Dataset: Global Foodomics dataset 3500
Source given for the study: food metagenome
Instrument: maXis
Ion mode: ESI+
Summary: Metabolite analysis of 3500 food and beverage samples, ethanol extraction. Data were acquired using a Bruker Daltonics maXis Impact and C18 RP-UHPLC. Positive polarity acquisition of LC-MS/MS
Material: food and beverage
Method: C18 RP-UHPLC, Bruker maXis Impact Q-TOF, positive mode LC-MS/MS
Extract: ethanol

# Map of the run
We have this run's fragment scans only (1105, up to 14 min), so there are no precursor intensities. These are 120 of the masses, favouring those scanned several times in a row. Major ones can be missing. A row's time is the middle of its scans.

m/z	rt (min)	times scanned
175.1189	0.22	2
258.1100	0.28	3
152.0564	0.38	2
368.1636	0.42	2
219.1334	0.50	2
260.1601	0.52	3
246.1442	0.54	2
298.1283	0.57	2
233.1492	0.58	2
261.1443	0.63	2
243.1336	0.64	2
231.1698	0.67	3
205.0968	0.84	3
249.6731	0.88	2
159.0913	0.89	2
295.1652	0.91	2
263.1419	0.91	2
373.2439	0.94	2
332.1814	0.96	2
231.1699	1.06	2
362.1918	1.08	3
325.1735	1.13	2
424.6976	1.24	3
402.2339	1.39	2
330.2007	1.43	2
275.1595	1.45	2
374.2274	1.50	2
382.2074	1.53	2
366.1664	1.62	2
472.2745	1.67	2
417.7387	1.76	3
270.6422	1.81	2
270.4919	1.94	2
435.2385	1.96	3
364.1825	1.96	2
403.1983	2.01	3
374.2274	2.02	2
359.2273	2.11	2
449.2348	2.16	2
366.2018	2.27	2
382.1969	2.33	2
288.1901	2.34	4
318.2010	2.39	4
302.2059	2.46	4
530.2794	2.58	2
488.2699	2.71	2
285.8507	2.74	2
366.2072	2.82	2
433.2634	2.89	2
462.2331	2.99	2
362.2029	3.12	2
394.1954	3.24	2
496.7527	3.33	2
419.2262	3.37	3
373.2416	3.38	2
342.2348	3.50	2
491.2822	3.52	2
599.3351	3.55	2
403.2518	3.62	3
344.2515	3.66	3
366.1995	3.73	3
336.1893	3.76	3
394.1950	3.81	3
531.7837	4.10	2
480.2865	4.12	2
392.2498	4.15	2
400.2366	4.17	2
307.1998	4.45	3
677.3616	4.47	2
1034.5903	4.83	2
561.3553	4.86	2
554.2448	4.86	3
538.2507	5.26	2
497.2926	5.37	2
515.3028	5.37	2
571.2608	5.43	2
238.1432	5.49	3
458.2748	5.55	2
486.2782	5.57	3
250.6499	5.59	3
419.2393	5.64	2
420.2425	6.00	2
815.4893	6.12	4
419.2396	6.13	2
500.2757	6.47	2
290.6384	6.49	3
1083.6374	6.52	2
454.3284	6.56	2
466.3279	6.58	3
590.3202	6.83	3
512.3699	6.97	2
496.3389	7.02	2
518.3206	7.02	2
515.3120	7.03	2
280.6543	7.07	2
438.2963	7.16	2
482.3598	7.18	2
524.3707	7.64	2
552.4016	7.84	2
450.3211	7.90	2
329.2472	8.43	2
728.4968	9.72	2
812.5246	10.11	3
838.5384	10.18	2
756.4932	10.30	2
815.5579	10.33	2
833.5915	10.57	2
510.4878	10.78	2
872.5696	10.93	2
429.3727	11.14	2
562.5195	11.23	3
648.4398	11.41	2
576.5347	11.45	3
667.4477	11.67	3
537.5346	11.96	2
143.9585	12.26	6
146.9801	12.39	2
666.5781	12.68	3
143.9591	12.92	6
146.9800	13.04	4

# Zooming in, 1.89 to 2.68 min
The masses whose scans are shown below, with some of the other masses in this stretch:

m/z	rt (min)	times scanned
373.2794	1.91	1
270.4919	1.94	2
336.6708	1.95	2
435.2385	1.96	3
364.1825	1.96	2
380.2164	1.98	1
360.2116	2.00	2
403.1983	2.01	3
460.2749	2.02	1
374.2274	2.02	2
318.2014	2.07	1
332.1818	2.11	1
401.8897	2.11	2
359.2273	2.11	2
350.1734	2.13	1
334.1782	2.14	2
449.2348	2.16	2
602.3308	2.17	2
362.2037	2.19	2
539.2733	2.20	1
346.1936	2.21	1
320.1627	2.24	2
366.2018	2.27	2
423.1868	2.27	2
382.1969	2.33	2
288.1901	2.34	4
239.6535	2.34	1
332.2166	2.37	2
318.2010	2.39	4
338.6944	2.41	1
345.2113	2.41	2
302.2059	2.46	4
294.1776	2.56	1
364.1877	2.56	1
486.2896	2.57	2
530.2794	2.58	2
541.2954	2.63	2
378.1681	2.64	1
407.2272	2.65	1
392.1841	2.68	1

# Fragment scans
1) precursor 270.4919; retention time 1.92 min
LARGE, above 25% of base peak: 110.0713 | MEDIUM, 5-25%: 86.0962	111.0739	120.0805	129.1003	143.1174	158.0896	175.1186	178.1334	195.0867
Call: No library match. No formula scored well.

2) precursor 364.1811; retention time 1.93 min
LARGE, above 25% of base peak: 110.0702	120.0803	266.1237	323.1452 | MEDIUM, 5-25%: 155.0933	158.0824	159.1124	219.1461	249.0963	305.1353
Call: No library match. No formula scored well. Small ions: 159.1124 C7H15N2O2+, 110.0702 C5H8N3+. Possible markers: 110.0702 (histidine immonium).

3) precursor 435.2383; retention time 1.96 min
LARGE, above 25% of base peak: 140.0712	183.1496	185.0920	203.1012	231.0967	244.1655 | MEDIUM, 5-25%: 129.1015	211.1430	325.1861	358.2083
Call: Probably not a sample metabolite as such: magnesium adduct ion, MgC15H38N3O8Na+.

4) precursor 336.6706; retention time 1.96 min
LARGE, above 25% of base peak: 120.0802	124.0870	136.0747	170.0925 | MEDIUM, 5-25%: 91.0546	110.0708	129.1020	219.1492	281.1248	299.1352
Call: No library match. No formula scored well. Small ions: 110.0708 C5H8N3+, 91.0546 C7H7+.

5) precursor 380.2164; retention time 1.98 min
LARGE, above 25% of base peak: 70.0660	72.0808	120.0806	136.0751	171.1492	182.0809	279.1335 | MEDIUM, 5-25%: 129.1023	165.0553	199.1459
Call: Ion formula probably C19H30N3O5+.
Ranked candidates for C19H29N3O5 [M+H]+: Val-Val-Tyr, CC(C)C(N)C(=O)NC(C(=O)NC(Cc1ccc(O)cc1)C(=O)O)C(C)C (0.23) | not listed (0.77)
Peaks: 72.0808 C4H10N+ | 136.0751 C8H10NO+ | 171.1492 C9H19N2O+ | 182.0809 C9H12NO3+ | 279.1335 C14H19N2O4+

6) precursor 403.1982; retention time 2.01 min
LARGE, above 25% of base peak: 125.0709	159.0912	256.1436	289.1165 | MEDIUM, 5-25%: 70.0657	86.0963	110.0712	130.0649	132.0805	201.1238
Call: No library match. No formula scored well. Small ions: 159.0912 C10H11N2+, 132.0805 C9H10N+, 130.0649 C9H8N+, 125.0709 C6H9N2O+, 86.0963 C5H12N+, 70.0657 C4H8N+. Possible markers: 159.0912 (tryptophan immonium), 130.0649 (indole methylene), 70.0657 (proline immonium).

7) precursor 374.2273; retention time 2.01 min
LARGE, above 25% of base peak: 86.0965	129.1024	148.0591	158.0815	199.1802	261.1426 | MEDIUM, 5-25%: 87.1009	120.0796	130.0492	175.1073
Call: Ion C17H32N3O6+, likely [M+H]+ of C17H31N3O6; structure open.
Ranked candidates for C17H31N3O6 [M+H]+: Leu-Leu-Glu, CC(C)CC(N)C(=O)NC(CC(C)C)C(=O)NC(CCC(=O)O)C(=O)O (0.09) | Ile-Ile-Glu, CCC(C)C(N)C(=O)NC(C(=O)NC(CCC(=O)O)C(=O)O)C(C)CC (0.05) | not listed (0.86)
Peaks: 86.0965 C5H12N+ | 130.0492 C5H8NO3+ | 148.0591 C5H10NO4+ | 158.0815 C7H12NO3+ | 175.1073 C7H15N2O3+ | 199.1802 C11H23N2O+ | 261.1426 C11H21N2O5+

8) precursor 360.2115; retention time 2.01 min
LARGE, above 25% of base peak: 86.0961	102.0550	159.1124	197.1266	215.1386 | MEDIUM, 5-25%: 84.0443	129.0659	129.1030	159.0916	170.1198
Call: Ion C16H30N3O6+, likely [M+H]+ of C16H29N3O6; structure open.
Ranked candidates for C16H29N3O6 [M+H]+: Glu-Ile-Val, CCC(C)C(NC(=O)C(N)CCC(=O)O)C(=O)NC(C(=O)O)C(C)C (0.09) | Glu-Leu-Val, CC(C)CC(NC(=O)C(N)CCC(=O)O)C(=O)NC(C(=O)O)C(C)C (0.08) | not listed (0.83)
Peaks: 84.0443 C4H6NO+ | 86.0961 C5H12N+ | 102.0550 C4H8NO2+ | 129.0659 C5H9N2O2+ | 159.0916 C10H11N2+ | 159.1124 C7H15N2O2+ | 215.1386 C10H19N2O3+

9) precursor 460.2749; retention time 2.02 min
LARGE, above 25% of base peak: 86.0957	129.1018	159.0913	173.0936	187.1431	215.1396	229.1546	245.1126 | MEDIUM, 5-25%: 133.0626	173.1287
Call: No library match. No formula scored well. Small ions: 159.0913 C10H11N2+, 86.0957 C5H12N+. Possible markers: 159.0913 (tryptophan immonium), 86.0957 (leucine or isoleucine immonium).

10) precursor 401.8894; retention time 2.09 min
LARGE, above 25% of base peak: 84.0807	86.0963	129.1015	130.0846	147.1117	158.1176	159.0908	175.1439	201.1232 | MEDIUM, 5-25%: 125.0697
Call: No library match. No formula scored well. Small ions: 159.0908 C10H11N2+, 158.1176 C8H16NO2+, 147.1117 C6H15N2O2+, 86.0963 C5H12N+, 84.0807 C5H10N+. Possible markers: 159.0908 (tryptophan immonium), 86.0963 (leucine or isoleucine immonium), 84.0807 (lysine or pipecolate immonium).

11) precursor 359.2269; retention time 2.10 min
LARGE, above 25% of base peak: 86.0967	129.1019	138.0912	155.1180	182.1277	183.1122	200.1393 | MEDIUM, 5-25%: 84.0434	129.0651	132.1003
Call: Tentatively Gln-Val-Leu, CC(C)CC(NC(=O)C(NC(=O)C(N)CCC(N)=O)C(C)C)C(=O)O or a related isomer (C16H30N4O5, [M+H]+).
Ranked candidates for C16H30N4O5 [M+H]+: Gln-Val-Leu, CC(C)CC(NC(=O)C(NC(=O)C(N)CCC(N)=O)C(C)C)C(=O)O (0.37) | Gln-Val-Ile, CCC(C)C(NC(=O)C(NC(=O)C(N)CCC(N)=O)C(C)C)C(=O)O (0.11) | not listed (0.52)
Peaks: 84.0434 C4H6NO+ | 86.0967 C5H12N+ | 129.0651 C5H9N2O2+ | 138.0912 C8H12NO+ | 155.1180 C8H15N2O+ | 182.1277 C9H16N3O+ | 183.1122 C9H15N2O2+ | 200.1393 C9H18N3O2+

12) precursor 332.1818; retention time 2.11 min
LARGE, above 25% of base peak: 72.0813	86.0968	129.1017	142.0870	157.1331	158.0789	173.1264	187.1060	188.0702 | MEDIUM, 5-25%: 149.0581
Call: Ion formula probably C14H26N3O6+. The call may need more than this one scan.
Peaks: 72.0813 C4H10N+ | 86.0968 C5H12N+ | 149.0581 C7H7N3O+• | 157.1331 C8H17N2O+ | 188.0702 C11H10NO2+

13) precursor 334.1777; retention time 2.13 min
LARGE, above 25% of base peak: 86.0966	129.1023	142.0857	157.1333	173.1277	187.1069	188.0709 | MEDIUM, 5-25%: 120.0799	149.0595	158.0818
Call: Ion C14H28N3O4S+, likely [M+H]+ of C14H27N3O4S; structure open.
Peaks: 86.0966 C5H12N+ | 142.0857 C7H12NO2+ | 149.0595 C9H9O2+ | 157.1333 C8H17N2O+ | 173.1277 C8H17N2O2+ | 187.1069 C8H15N2O3+

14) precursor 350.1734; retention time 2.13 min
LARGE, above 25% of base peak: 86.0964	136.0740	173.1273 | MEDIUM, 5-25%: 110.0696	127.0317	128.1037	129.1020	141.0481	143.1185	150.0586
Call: Ion C14H28N3O5S+, likely [M+H]+ of C14H27N3O5S; structure open.
Ranked candidates for C14H27N3O5S [M+H]+: Ser-Leu-Met, CSCCC(NC(=O)C(CC(C)C)NC(=O)C(N)CO)C(=O)O (0.06) | Ser-Ile-Met, CCC(C)C(NC(=O)C(N)CO)C(=O)NC(CCSC)C(=O)O (0.05) | not listed (0.89)
Peaks: 86.0964 C5H12N+ | 127.0317 C5H7N2S+ | 141.0481 C6H9N2S+ | 143.1185 C7H15N2O+ | 150.0586 C5H12NO2S+ | 173.1273 C8H17N2O2+

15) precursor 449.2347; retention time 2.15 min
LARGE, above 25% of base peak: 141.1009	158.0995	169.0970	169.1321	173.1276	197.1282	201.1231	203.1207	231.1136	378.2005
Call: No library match. No formula scored well.

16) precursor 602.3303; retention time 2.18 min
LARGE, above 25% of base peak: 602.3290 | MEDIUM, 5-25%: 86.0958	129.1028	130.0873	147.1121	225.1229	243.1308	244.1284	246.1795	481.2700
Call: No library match. No formula scored well. Small ions: 147.1121 C6H15N2O2+, 86.0958 C5H12N+. Possible markers: 86.0958 (leucine or isoleucine immonium).

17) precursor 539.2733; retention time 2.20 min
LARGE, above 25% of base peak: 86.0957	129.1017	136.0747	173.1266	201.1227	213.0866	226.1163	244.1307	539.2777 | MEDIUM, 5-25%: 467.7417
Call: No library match. No formula scored well. Small ions: 86.0957 C5H12N+. Possible markers: 86.0957 (leucine or isoleucine immonium).

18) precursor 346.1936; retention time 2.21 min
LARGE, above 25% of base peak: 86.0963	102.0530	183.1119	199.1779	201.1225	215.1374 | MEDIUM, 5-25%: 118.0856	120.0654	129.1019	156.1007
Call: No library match. No formula scored well. Small ions: 118.0856 C5H12NO2+, 86.0963 C5H12N+. Possible markers: 86.0963 (leucine or isoleucine immonium).

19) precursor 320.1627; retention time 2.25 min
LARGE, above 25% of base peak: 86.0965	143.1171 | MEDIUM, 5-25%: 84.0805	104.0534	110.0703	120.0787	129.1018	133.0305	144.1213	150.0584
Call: Ion C13H26N3O4S+, likely [M+H]+ of C13H25N3O4S; structure open. A better scan would help confirm this.
Peaks: 84.0805 C5H10N+ | 86.0965 C5H12N+ | 104.0534 C4H10NS+ | 110.0703 C5H8N3+ | 133.0305 C5H9O2S+ | 143.1171 C7H15N2O+ | 150.0584 C5H12NO2S+

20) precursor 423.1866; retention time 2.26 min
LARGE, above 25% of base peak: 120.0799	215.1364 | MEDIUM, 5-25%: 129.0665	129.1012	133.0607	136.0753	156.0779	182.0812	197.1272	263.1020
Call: Ion C19H27N4O7+, likely [M+H]+ of C19H26N4O7; structure open.
Ranked candidates for C19H26N4O7 [M+H]+: CC(=O)NC(C(=O)NC(Cc1ccccc1)C(=O)NC(CC(N)=O)C(=O)O)C(C)O (in silico) (0.10) | not listed (0.90)
Peaks: 133.0607 C4H9N2O3+ | 136.0753 C8H10NO+ | 182.0812 C9H12NO3+ | 197.1272 C10H17N2O2+ | 263.1020 C13H15N2O4+

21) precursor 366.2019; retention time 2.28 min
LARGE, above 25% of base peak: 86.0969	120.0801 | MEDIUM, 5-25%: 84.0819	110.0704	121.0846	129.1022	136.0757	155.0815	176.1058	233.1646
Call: Ion C18H28N3O5+, likely [M+H]+ of C18H27N3O5; structure open.
Ranked candidates for C18H27N3O5 [M+H]+: Phe-Leu-Ser, CC(C)CC(NC(=O)C(N)Cc1ccccc1)C(=O)NC(CO)C(=O)O (0.07) | Phe-Ile-Ser, CCC(C)C(NC(=O)C(N)Cc1ccccc1)C(=O)NC(CO)C(=O)O (0.05) | not listed (0.88)
Peaks: 86.0969 C5H12N+ | 110.0704 C5H8N3+ | 136.0757 C8H10NO+ | 155.0815 C7H11N2O2+ | 176.1058 C11H14NO+ | 233.1646 C14H21N2O+

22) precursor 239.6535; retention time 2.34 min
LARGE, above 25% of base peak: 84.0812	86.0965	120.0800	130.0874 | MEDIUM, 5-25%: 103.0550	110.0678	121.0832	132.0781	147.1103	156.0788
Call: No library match. No formula scored well.

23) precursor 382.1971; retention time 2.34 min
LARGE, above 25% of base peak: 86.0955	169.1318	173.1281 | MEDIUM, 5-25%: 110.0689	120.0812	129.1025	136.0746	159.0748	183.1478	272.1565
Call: Ion C18H28N3O6+, likely [M+H]+ of C18H27N3O6; structure open.
Peaks: 86.0955 C5H12N+ | 136.0746 C8H10NO+ | 173.1281 C8H17N2O2+ | 183.1478 C10H19N2O+

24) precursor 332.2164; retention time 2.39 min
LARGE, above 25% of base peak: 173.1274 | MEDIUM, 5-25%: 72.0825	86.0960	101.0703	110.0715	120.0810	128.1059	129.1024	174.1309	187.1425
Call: Ion C15H30N3O5+, likely [M+H]+ of C15H29N3O5; structure open. Class: Carboxylic acids and derivatives.
Ranked candidates for C15H29N3O5 [M+H]+: Thr-Val-Ile, CCC(C)C(NC(=O)C(NC(=O)C(N)C(C)O)C(C)C)C(=O)O (0.19) | Thr-Val-Leu, CC(C)CC(NC(=O)C(NC(=O)C(N)C(C)O)C(C)C)C(=O)O (0.17) | not listed (0.64)
Peaks: 86.0960 C5H12N+ | 101.0703 C4H9N2O+ | 110.0715 C5H8N3+ | 128.1059 C7H14NO+ | 173.1274 C8H17N2O2+

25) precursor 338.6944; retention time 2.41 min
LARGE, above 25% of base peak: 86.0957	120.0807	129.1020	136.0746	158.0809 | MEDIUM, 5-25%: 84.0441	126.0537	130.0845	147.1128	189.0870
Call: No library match. No formula scored well. Small ions: 86.0957 C5H12N+, 84.0441 C4H6NO+. Possible markers: 86.0957 (leucine or isoleucine immonium), 84.0441 (glutamate or glutamine fragment).

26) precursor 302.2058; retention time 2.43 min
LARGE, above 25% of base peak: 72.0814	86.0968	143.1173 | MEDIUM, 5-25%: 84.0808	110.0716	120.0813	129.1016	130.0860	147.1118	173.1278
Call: Ion C14H28N3O4+, likely [M+H]+ of C14H27N3O4; structure open.
Ranked candidates for C14H27N3O4 [M+H]+: Ala-Val-Leu, CC(C)CC(NC(=O)C(NC(=O)C(C)N)C(C)C)C(=O)O (0.19) | Ala-Val-Ile, CCC(C)C(NC(=O)C(NC(=O)C(C)N)C(C)C)C(=O)O (0.11) | not listed (0.70)
Peaks: 72.0814 C4H10N+ | 84.0808 C5H10N+ | 86.0968 C5H12N+ | 110.0716 C5H8N3+ | 130.0860 C6H12NO2+ | 143.1173 C7H15N2O+ | 147.1118 C6H15N2O2+ | 173.1278 C8H17N2O2+

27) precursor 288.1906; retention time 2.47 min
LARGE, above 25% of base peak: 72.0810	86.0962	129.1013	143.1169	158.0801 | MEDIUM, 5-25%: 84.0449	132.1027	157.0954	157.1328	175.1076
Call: Ion C13H26N3O4+, likely [M+H]+ of C13H25N3O4; structure open.
Peaks: 72.0810 C4H10N+ | 84.0449 C4H6NO+ | 86.0962 C5H12N+ | 143.1169 C7H15N2O+ | 157.1328 C8H17N2O+ | 158.0801 C7H12NO3+ | 175.1076 C7H15N2O3+

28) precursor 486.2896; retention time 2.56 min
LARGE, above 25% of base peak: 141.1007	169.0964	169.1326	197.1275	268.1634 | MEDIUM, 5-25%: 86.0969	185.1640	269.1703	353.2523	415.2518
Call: Ion C22H40N5O7+, likely [M+H]+ of C22H39N5O7; structure open. Class: Polypeptides.
Peaks: 86.0969 C5H12N+ | 169.0964 C8H13N2O2+ | 169.1326 C9H17N2O+ | 185.1640 C10H21N2O+ | 197.1275 C10H17N2O2+ | 268.1634 C13H22N3O3+ | 269.1703 C10H25N2O6+ | 415.2518 C19H35N4O6+

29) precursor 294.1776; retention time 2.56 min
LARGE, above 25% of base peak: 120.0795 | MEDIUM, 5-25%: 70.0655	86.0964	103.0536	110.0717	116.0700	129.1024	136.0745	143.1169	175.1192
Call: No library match. No formula scored well. Small ions: 116.0700 C5H10NO2+, 86.0964 C5H12N+, 70.0655 C4H8N+.

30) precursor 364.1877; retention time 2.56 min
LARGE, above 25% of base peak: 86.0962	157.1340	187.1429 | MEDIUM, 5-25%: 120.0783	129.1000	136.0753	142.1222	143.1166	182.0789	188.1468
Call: Tentatively Ile-Thr-Met, CCC(C)C(N)C(=O)NC(C(=O)NC(CCSC)C(=O)O)C(C)O or a related isomer (C15H29N3O5S, [M+H]+).
Peaks: 86.0962 C5H12N+ | 136.0753 C8H10NO+ | 142.1222 C8H16NO+ | 143.1166 C7H15N2O+ | 157.1340 C8H17N2O+ | 187.1429 C9H19N2O2+

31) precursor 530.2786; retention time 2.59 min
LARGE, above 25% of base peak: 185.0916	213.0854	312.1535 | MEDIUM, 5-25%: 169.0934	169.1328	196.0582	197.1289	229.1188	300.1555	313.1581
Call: Ion C23H40N5O9+, likely [M+H]+ of C23H39N5O9; structure open. Class: Polypeptides.
Peaks: 169.1328 C9H17N2O+ | 185.0916 C8H13N2O3+ | 197.1289 C10H17N2O2+ | 213.0854 C9H13N2O4+ | 229.1188 C10H17N2O4+ | 300.1555 C13H22N3O5+ | 312.1535 C14H22N3O5+

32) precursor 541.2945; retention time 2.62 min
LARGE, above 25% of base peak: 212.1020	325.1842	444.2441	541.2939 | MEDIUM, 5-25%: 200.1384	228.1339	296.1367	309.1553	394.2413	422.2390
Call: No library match. No formula scored well.

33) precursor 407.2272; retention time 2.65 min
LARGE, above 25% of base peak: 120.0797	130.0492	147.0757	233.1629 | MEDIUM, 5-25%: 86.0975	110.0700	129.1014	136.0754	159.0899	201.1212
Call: Tentatively Leu-Phe-Gln, CC(C)CC(N)C(=O)NC(Cc1ccccc1)C(=O)NC(CCC(N)=O)C(=O)O or a related isomer (C20H30N4O5, [M+H]+).
Ranked candidates for C20H30N4O5 [M+H]+: Leu-Phe-Gln, CC(C)CC(N)C(=O)NC(Cc1ccccc1)C(=O)NC(CCC(N)=O)C(=O)O (0.19) | Ile-Phe-Gln, CCC(C)C(N)C(=O)NC(Cc1ccccc1)C(=O)NC(CCC(N)=O)C(=O)O (0.18) | not listed (0.63)
Peaks: 110.0700 C5H8N3+ | 130.0492 C5H8NO3+ | 136.0754 C8H10NO+ | 147.0757 C5H11N2O3+

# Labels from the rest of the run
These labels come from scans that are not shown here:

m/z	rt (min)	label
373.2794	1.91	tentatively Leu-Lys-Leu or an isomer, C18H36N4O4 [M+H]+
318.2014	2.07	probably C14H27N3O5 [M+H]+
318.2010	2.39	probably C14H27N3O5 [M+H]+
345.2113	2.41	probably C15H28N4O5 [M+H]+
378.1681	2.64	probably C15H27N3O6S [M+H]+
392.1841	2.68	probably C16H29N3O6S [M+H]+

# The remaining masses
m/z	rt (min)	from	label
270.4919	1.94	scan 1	unknown
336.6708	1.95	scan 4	unknown
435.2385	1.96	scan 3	probably a magnesium adduct ion
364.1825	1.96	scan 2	unknown
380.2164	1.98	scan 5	tentatively C19H30N3O5+
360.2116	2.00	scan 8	probably C16H29N3O6 [M+H]+
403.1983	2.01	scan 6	unknown
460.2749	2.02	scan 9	unknown
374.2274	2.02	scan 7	probably C17H31N3O6 [M+H]+
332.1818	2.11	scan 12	tentatively C14H26N3O6+
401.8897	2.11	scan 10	unknown
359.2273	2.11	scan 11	tentatively Gln-Val-Leu or an isomer, C16H30N4O5 [M+H]+
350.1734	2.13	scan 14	probably C14H27N3O5S [M+H]+
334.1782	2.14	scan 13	probably C14H27N3O4S [M+H]+
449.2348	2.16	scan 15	unknown
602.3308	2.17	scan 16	unknown
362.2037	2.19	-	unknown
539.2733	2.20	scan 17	unknown
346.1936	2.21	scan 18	unknown
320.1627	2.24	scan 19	probably C13H25N3O4S [M+H]+
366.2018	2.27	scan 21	probably C18H27N3O5 [M+H]+
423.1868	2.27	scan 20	probably C19H26N4O7 [M+H]+
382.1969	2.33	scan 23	probably C18H27N3O6 [M+H]+
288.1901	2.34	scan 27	probably C13H25N3O4 [M+H]+
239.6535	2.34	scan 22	unknown
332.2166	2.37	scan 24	probably C15H29N3O5 [M+H]+
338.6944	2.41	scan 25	unknown
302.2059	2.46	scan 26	probably C14H27N3O4 [M+H]+
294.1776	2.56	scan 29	unknown
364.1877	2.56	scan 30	tentatively Ile-Thr-Met or an isomer, C15H29N3O5S [M+H]+
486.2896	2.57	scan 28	probably C22H39N5O7 [M+H]+
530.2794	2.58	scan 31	probably C23H39N5O9 [M+H]+
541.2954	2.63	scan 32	unknown
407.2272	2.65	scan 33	tentatively Leu-Phe-Gln or an isomer, C20H30N4O5 [M+H]+